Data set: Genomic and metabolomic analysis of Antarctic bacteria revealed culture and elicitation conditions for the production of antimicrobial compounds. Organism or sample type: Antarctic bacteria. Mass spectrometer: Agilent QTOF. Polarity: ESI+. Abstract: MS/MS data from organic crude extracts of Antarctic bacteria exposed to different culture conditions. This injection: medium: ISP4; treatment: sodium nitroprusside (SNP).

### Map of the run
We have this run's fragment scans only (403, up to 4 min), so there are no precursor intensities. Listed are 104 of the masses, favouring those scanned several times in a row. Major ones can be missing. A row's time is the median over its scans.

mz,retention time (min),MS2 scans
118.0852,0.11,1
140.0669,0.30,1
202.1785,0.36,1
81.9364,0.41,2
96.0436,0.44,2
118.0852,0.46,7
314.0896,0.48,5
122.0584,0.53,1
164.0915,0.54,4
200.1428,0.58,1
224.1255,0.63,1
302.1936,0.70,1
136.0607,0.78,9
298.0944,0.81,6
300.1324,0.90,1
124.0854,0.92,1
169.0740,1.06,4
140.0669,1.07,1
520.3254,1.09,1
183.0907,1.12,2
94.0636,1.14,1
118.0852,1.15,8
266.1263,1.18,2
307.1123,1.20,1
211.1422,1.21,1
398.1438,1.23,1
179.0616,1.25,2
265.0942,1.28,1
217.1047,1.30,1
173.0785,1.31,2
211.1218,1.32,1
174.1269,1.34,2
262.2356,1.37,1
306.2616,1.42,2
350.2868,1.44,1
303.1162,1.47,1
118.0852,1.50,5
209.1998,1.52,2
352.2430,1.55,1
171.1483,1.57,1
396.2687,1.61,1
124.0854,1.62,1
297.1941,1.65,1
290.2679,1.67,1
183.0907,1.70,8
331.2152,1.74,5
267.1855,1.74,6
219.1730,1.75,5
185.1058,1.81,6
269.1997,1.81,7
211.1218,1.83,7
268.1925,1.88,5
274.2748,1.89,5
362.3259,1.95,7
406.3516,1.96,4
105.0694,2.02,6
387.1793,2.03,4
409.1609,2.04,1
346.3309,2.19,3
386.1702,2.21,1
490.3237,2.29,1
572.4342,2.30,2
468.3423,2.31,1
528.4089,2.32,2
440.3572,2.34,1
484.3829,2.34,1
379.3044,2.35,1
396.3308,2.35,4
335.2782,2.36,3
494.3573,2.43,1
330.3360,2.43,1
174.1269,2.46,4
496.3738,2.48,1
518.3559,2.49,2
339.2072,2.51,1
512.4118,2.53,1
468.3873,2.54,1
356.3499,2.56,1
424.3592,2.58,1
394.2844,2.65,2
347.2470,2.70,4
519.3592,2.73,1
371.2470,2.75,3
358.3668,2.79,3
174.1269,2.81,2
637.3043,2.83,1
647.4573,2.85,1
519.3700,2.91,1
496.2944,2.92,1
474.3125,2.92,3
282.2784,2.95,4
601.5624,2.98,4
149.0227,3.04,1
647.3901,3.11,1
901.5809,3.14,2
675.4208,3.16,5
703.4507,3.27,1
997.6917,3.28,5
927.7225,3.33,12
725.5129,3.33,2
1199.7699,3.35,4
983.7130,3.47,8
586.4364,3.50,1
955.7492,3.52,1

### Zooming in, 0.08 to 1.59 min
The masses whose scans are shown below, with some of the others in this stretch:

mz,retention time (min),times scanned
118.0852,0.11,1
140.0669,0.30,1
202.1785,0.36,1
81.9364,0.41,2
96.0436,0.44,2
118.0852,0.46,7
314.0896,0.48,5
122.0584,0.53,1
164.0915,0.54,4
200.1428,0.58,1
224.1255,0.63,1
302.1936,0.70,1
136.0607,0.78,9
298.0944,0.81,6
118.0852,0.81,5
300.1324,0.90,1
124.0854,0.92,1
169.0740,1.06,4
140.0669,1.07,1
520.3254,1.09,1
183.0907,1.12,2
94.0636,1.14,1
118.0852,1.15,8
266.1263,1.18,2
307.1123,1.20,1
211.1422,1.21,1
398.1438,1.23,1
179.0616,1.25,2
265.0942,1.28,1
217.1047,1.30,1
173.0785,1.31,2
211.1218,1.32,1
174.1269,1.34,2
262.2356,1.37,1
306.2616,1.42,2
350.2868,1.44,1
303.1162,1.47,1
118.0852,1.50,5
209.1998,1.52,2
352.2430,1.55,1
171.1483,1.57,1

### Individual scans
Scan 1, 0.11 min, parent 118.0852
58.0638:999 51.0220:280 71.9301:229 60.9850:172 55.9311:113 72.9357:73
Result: Composition C5H12NO2+; not identified further. Class: Carboxylic acids and derivatives.
Peak assignments:
  51.0220 C4H3+
  58.0638 C3H8N+ (loss of C2H4O2)

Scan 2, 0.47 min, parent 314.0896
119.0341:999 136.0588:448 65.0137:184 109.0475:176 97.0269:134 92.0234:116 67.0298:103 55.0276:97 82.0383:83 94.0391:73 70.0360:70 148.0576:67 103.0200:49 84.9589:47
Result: Ion C11H16N5O4S+, likely [M+H]+ of C11H15N5O4S; structure open.
Peak assignments:
  55.0276 C2H3N2+
  65.0137 C3HN2+
  67.0298 C3H3N2+
  82.0383 C3H4N3+
  92.0234 C4H2N3+
  94.0391 C4H4N3+
  103.0200 C4H7OS+
Candidates for C11H15N5O4S [M+H]+, with the chance of each:
  5'-Deoxy-5'-(methylsulfinyl)adenosine, C[S+]([O-])CC1OC(n2cnc3c(N)ncnc32)C(O)C1O 0.21
  not listed 0.79

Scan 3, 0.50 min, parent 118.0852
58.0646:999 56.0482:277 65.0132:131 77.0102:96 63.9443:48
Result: Composition C5H12NO2+; not identified further.
Peak assignments:
  56.0482 C3H6N+ (loss of C2H6O2)
  58.0646 C3H8N+ (loss of C2H4O2)

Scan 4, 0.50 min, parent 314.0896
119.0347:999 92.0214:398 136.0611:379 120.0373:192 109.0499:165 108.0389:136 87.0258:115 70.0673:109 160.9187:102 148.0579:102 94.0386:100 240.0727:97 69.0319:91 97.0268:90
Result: Ion C11H16N5O4S+, likely [M+H]+ of C11H15N5O4S; structure open.
Peak assignments:
  87.0258 C4H7S+
  94.0386 C4H4N3+
  240.0727 C8H10N5O4+ (loss of C3H6S)
Candidates for C11H15N5O4S [M+H]+, with the chance of each:
  5'-Deoxy-5'-(methylsulfinyl)adenosine, C[S+]([O-])CC1OC(n2cnc3c(N)ncnc32)C(O)C1O 0.21
  not listed 0.79

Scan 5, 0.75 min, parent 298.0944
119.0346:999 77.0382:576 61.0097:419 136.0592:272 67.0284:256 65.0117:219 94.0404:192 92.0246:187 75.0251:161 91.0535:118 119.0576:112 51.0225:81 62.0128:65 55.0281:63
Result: Formula C11H15N5O3S, ion [M+H]+. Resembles 5'-methylthioadenosine (CSCC1OC(n2cnc3c(N)ncnc32)C(O)C1O) but not peak for peak; possibly an isomer.
Peak assignments:
  55.0281 C2H3N2+
  61.0097 C2H5S+
  65.0117 C3HN2+
  67.0284 C3H3N2+
  75.0251 C3H7S+
  92.0246 C4H2N3+
  94.0404 C4H4N3+
  119.0346 C5H3N4+

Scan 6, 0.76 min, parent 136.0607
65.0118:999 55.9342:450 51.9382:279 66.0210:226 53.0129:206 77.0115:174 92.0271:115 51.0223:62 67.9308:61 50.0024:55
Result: Composition C5H6N5+; not identified further.
Peak assignments:
  50.0024 C3N+ (loss of C2H6N4)
  53.0129 C2HN2+ (loss of C3H5N3)
  65.0118 C3HN2+ (loss of C2H5N3)

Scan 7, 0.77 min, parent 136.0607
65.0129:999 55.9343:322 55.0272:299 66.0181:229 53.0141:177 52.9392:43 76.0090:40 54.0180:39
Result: Composition C5H6N5+; not identified further.
Peak assignments:
  53.0141 C2HN2+ (loss of C3H5N3)
  55.0272 C2H3N2+ (loss of C3H3N3)
  65.0129 C3HN2+ (loss of C2H5N3)

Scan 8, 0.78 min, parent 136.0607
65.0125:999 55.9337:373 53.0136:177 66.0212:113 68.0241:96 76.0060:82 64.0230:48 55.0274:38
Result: Composition C5H6N5+; not identified further.
Peak assignments:
  53.0136 C2HN2+ (loss of C3H5N3)
  65.0125 C3HN2+ (loss of C2H5N3)

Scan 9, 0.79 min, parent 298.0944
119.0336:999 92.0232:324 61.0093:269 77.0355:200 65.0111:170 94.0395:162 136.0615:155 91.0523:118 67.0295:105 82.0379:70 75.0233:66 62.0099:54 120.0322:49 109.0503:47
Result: Putatively 5'-methylthioadenosine (C11H15N5O3S, [M+H]+): C1(CSC)OC(n2cnc3c(N)ncnc32)C(O)C1O.
Peak assignments:
  61.0093 C2H5S+
  67.0295 C3H3N2+
  92.0232 C4H2N3+
  94.0395 C4H4N3+
  109.0503 C4H5N4+
  119.0336 C5H3N4+
  136.0615 C5H6N5+ protonated adenine

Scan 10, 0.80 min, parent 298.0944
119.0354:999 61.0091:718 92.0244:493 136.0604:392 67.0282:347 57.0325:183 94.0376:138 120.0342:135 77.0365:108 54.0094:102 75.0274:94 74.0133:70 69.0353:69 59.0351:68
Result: Tentative: 5'-methylthioadenosine (C11H15N5O3S, [M+H]+), n1cnc2c(ncn2C2OC(CSC)C(O)C2O)c1N, or a close isomer.
Peak assignments:
  61.0091 C2H5S+
  67.0282 C3H3N2+
  75.0274 C3H7S+
  92.0244 C4H2N3+
  119.0354 C5H3N4+
  136.0604 C5H6N5+

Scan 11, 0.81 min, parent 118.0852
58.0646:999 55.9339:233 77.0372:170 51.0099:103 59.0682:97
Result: Composition C5H12NO2+; not identified further.
Peak assignments:
  58.0646 C3H8N+ (loss of C2H4O2)

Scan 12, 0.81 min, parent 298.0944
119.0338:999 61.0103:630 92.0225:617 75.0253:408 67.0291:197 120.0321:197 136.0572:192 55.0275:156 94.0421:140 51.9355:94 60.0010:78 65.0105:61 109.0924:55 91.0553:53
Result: [M+H]+ of C11H15N5O3S. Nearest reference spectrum 5'-methylthioadenosine, CSCC1OC(n2cnc3c(N)ncnc32)C(O)C1O; the fit is partial, so an isomer is as likely.
Peak assignments:
  55.0275 C2H3N2+
  61.0103 C2H5S+
  67.0291 C3H3N2+
  75.0253 C3H7S+
  92.0225 C4H2N3+
  119.0338 C5H3N4+

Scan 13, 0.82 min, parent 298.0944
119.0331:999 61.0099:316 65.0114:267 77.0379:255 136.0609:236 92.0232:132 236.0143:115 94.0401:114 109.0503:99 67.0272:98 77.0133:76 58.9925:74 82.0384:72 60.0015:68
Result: [M+H]+ of C11H15N5O3S. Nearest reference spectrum 5'-methylthioadenosine, OC1C(O)C(CSC)OC1n1cnc2c(N)ncnc21; the fit is partial, so an isomer is as likely.
Peak assignments:
  61.0099 C2H5S+
  77.0133 C4HN2+
  82.0384 C3H4N3+
  92.0232 C4H2N3+
  94.0401 C4H4N3+
  109.0503 C4H5N4+
  136.0609 C5H6N5+

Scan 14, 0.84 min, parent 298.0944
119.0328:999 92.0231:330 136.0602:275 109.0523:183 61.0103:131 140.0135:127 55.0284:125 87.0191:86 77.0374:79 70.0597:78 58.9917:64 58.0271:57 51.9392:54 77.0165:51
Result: Tentative: 5'-methylthioadenosine (C11H15N5O3S, [M+H]+), n1cnc2c(ncn2C2OC(CSC)C(O)C2O)c1N, or a close isomer.
Peak assignments:
  55.0284 C2H3N2+
  61.0103 C2H5S+
  92.0231 C4H2N3+
  136.0602 C5H6N5+

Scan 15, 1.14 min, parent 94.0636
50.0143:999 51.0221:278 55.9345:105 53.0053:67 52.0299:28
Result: Composition C6H8N+; not identified further.
Peak assignments:
  51.0221 C4H3+ (loss of C2H5N)

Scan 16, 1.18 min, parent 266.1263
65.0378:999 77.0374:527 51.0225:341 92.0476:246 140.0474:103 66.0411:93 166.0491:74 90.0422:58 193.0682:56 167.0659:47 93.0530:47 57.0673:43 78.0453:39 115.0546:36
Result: Ion C16H16N3O+, likely [M+H]+ of C16H15N3O; structure open.
Peak assignments:
  51.0225 C4H3+
  65.0378 C5H5+
  77.0374 C6H5+
  92.0476 C6H6N+
  140.0474 C10H6N+

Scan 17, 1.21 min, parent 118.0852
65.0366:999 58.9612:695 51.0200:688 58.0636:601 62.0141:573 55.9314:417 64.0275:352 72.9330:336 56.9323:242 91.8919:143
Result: Composition C5H12NO2+; not identified further. This scan alone may not settle the call. Some main peaks are unassigned, so the spectrum may be mixed.

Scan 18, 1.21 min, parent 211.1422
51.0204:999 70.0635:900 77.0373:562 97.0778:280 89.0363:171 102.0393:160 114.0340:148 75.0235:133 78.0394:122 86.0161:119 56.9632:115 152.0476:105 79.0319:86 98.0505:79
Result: Composition C11H19N2O2+; not identified further. This scan alone may not settle the call. Some main peaks are unassigned, so the spectrum may be mixed.

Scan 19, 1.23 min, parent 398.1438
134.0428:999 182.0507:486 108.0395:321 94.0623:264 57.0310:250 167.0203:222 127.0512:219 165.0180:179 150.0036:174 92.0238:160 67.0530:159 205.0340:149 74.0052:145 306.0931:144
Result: Ion formula probably C16H24N5O5S+. This scan alone may not settle the call.
Peak assignments:
  67.0530 C5H7+
  74.0052 C2H4NS+
  92.0238 C4H2N3+
  127.0512 C5H7N2O2+
  165.0180 C8H5O4+
  167.0203 C5H3N4O3+
  205.0340 C8H5N4O3+
Candidates for C16H23N5O5S [M+H]+, with the chance of each:
  2-Methylthioribosyl-trans-zeatin, CSc1nc(NCC=C(C)CO)c2ncn(C3OC(CO)C(O)C3O)c2n1 0.09
  C=C(C)CC(O)Nc1nc(SC)nc2c1ncn2C1OC(CO)C(O)C1O 0.03
  not listed 0.88

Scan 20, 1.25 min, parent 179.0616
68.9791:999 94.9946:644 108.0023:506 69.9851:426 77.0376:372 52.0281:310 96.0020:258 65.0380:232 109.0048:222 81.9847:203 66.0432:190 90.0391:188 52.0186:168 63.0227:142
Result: [M+H]+ of C9H10N2S; best candidate, uncertain: N,N-dimethyl-1,3-benzothiazol-2-amine, CN(C)c1nc2ccccc2s1.
Peak assignments:
  52.0186 C3H2N+
  63.0227 C5H3+
  65.0380 C5H5+
  68.9791 C3HS+
  77.0376 C6H5+
  94.9946 C5H3S+ (loss of C4H8N2)
Candidates for C9H10N2S [M+H]+, with the chance of each:
  N,N-dimethyl-1,3-benzothiazol-2-amine, CN(C)c1nc2ccccc2s1 0.60
  not listed 0.40

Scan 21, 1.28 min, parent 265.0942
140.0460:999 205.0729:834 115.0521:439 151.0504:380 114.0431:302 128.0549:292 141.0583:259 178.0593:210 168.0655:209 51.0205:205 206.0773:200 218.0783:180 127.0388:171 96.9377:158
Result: Composition C16H13N2O2+; not identified further. This scan alone may not settle the call. Some main peaks are unassigned, so the spectrum may be mixed.

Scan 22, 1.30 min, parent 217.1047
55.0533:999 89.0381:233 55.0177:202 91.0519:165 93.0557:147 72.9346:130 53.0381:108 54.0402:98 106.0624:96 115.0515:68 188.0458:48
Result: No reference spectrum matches. Formula candidates: C10H17O5+ 0.24. Mass differences fit C6H10O5 to 55.0533. Small ions: 55.0533 C4H7+.

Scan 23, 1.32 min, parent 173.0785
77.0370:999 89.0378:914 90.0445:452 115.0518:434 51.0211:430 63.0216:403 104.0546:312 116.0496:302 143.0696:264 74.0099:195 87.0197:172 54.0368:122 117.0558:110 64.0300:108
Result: Ion formula probably C8H13O4+. This scan alone may not settle the call.
Peak assignments:
  51.0211 C4H3+
  63.0216 C5H3+
  77.0370 C6H5+
  89.0378 C7H5+
  143.0696 C7H11O3+ (loss of CH2O)
Candidates for C8H12O4 [M+H]+, with the chance of each:
  1,4-Cyclohexanedicarboxylic acid, O=C(O)C1CCC(C(=O)O)CC1 0.16
  O=C1CC2C(CC(O)C2CO)O1 0.03
  not listed 0.81

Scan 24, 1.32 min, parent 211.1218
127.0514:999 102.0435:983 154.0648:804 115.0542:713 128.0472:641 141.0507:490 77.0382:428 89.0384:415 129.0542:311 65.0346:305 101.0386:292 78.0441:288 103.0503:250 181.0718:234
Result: Ion formula probably C14H15N2+. This scan alone may not settle the call. Some main peaks are unassigned, so the spectrum may be mixed.

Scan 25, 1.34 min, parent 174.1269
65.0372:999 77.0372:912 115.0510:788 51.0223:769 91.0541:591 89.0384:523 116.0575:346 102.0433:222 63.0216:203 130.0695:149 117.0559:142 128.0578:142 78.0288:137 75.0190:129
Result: Composition C12H16N+; not identified further. This scan alone may not settle the call.
Peak assignments:
  51.0223 C4H3+
  63.0216 C5H3+
  65.0372 C5H5+
  77.0372 C6H5+ (loss of C6H11N)
  89.0384 C7H5+ (loss of C5H11N)
  91.0541 C7H7+ (loss of C5H9N)

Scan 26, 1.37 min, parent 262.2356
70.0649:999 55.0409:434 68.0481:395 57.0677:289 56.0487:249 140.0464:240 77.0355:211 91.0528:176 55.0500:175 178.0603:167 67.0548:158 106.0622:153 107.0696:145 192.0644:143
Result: Ion C14H32NO3+, likely [M+H]+ of C14H31NO3; structure open. This scan alone may not settle the call.
Peak assignments:
  56.0487 C3H6N+
  67.0548 C5H7+
  68.0481 C4H6N+
  70.0649 C4H8N+
  91.0528 C7H7+
  107.0696 C4H11O3+

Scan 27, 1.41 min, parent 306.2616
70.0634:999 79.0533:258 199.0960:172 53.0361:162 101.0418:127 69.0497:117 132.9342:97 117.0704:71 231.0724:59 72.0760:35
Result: Ion C16H36NO4+, likely [M+H]+ of C16H35NO4; structure open. This scan alone may not settle the call.
Peak assignments:
  70.0634 C4H8N+
  79.0533 C6H7+
  117.0704 C9H9+
Candidates for C16H35NO4 [M+H]+, with the chance of each:
  2-[2-[2-(2-hydroxyethoxy)ethyl-octylamino]ethoxy]ethanol, CCCCCCCCN(CCOCCO)CCOCCO 0.14
  not listed 0.86

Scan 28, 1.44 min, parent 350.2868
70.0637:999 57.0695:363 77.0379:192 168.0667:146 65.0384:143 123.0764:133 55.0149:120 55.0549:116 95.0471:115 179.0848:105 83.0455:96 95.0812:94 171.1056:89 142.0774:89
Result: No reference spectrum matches. Formula candidates: C18H40NO5+ 0.14; C22H40NS+ 0.13. Small ions: 70.0637 C4H8N+, 57.0695 C4H9+, 55.0549 C4H7+.

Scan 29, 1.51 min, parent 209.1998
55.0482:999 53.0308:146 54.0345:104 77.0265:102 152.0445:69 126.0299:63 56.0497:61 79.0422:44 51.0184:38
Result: Ion formula probably C13H25N2+. This scan alone may not settle the call. Some main peaks are unassigned, so the spectrum may be mixed.

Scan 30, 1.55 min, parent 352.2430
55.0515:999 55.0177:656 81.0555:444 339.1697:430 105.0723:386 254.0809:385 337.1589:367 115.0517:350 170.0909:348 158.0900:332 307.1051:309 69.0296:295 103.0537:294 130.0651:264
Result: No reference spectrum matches. No confident formula. Small ions: 130.0651 C9H8N+, 55.0177 C3H3O+.

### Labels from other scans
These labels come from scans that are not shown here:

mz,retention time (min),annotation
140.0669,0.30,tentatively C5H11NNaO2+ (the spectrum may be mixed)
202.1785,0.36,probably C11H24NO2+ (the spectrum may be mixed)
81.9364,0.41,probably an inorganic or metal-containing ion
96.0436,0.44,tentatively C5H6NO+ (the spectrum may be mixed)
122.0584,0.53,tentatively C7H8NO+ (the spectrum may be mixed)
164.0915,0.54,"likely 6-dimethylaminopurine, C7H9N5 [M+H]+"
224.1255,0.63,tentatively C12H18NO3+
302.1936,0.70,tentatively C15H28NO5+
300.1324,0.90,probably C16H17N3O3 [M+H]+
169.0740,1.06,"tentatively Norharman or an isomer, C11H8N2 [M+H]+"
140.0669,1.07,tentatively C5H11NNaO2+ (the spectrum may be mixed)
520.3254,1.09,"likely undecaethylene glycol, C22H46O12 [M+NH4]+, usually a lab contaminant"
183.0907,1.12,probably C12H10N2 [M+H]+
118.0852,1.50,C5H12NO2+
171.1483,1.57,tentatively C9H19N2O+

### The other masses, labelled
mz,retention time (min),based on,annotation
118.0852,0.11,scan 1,C5H12NO2+
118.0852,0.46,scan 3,C5H12NO2+
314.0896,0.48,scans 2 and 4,probably C11H15N5O4S [M+H]+
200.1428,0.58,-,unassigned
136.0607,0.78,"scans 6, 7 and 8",C5H6N5+
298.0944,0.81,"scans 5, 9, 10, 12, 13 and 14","putatively 5'-methylthioadenosine, C11H15N5O3S [M+H]+"
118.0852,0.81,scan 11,C5H12NO2+
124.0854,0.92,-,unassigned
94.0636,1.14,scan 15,C6H8N+
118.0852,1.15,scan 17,probably C5H12NO2+ (the spectrum may be mixed)
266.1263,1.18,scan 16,probably C16H15N3O [M+H]+
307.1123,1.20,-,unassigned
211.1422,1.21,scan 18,probably C11H19N2O2+ (the spectrum may be mixed)
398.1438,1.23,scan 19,tentatively C16H24N5O5S+
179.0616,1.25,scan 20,"tentatively N,N-dimethyl-1,3-benzothiazol-2-amine, C9H10N2S [M+H]+, usually a lab contaminant"
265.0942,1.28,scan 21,probably C16H13N2O2+ (the spectrum may be mixed)
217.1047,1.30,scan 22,unassigned
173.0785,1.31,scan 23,tentatively C8H13O4+
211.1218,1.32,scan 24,tentatively C14H15N2+ (the spectrum may be mixed)
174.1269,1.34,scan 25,probably C12H16N+
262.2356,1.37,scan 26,probably C14H31NO3 [M+H]+
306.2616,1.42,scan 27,probably C16H35NO4 [M+H]+
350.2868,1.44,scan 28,unassigned
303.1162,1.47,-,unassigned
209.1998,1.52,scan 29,tentatively C13H25N2+ (the spectrum may be mixed)
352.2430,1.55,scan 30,unassigned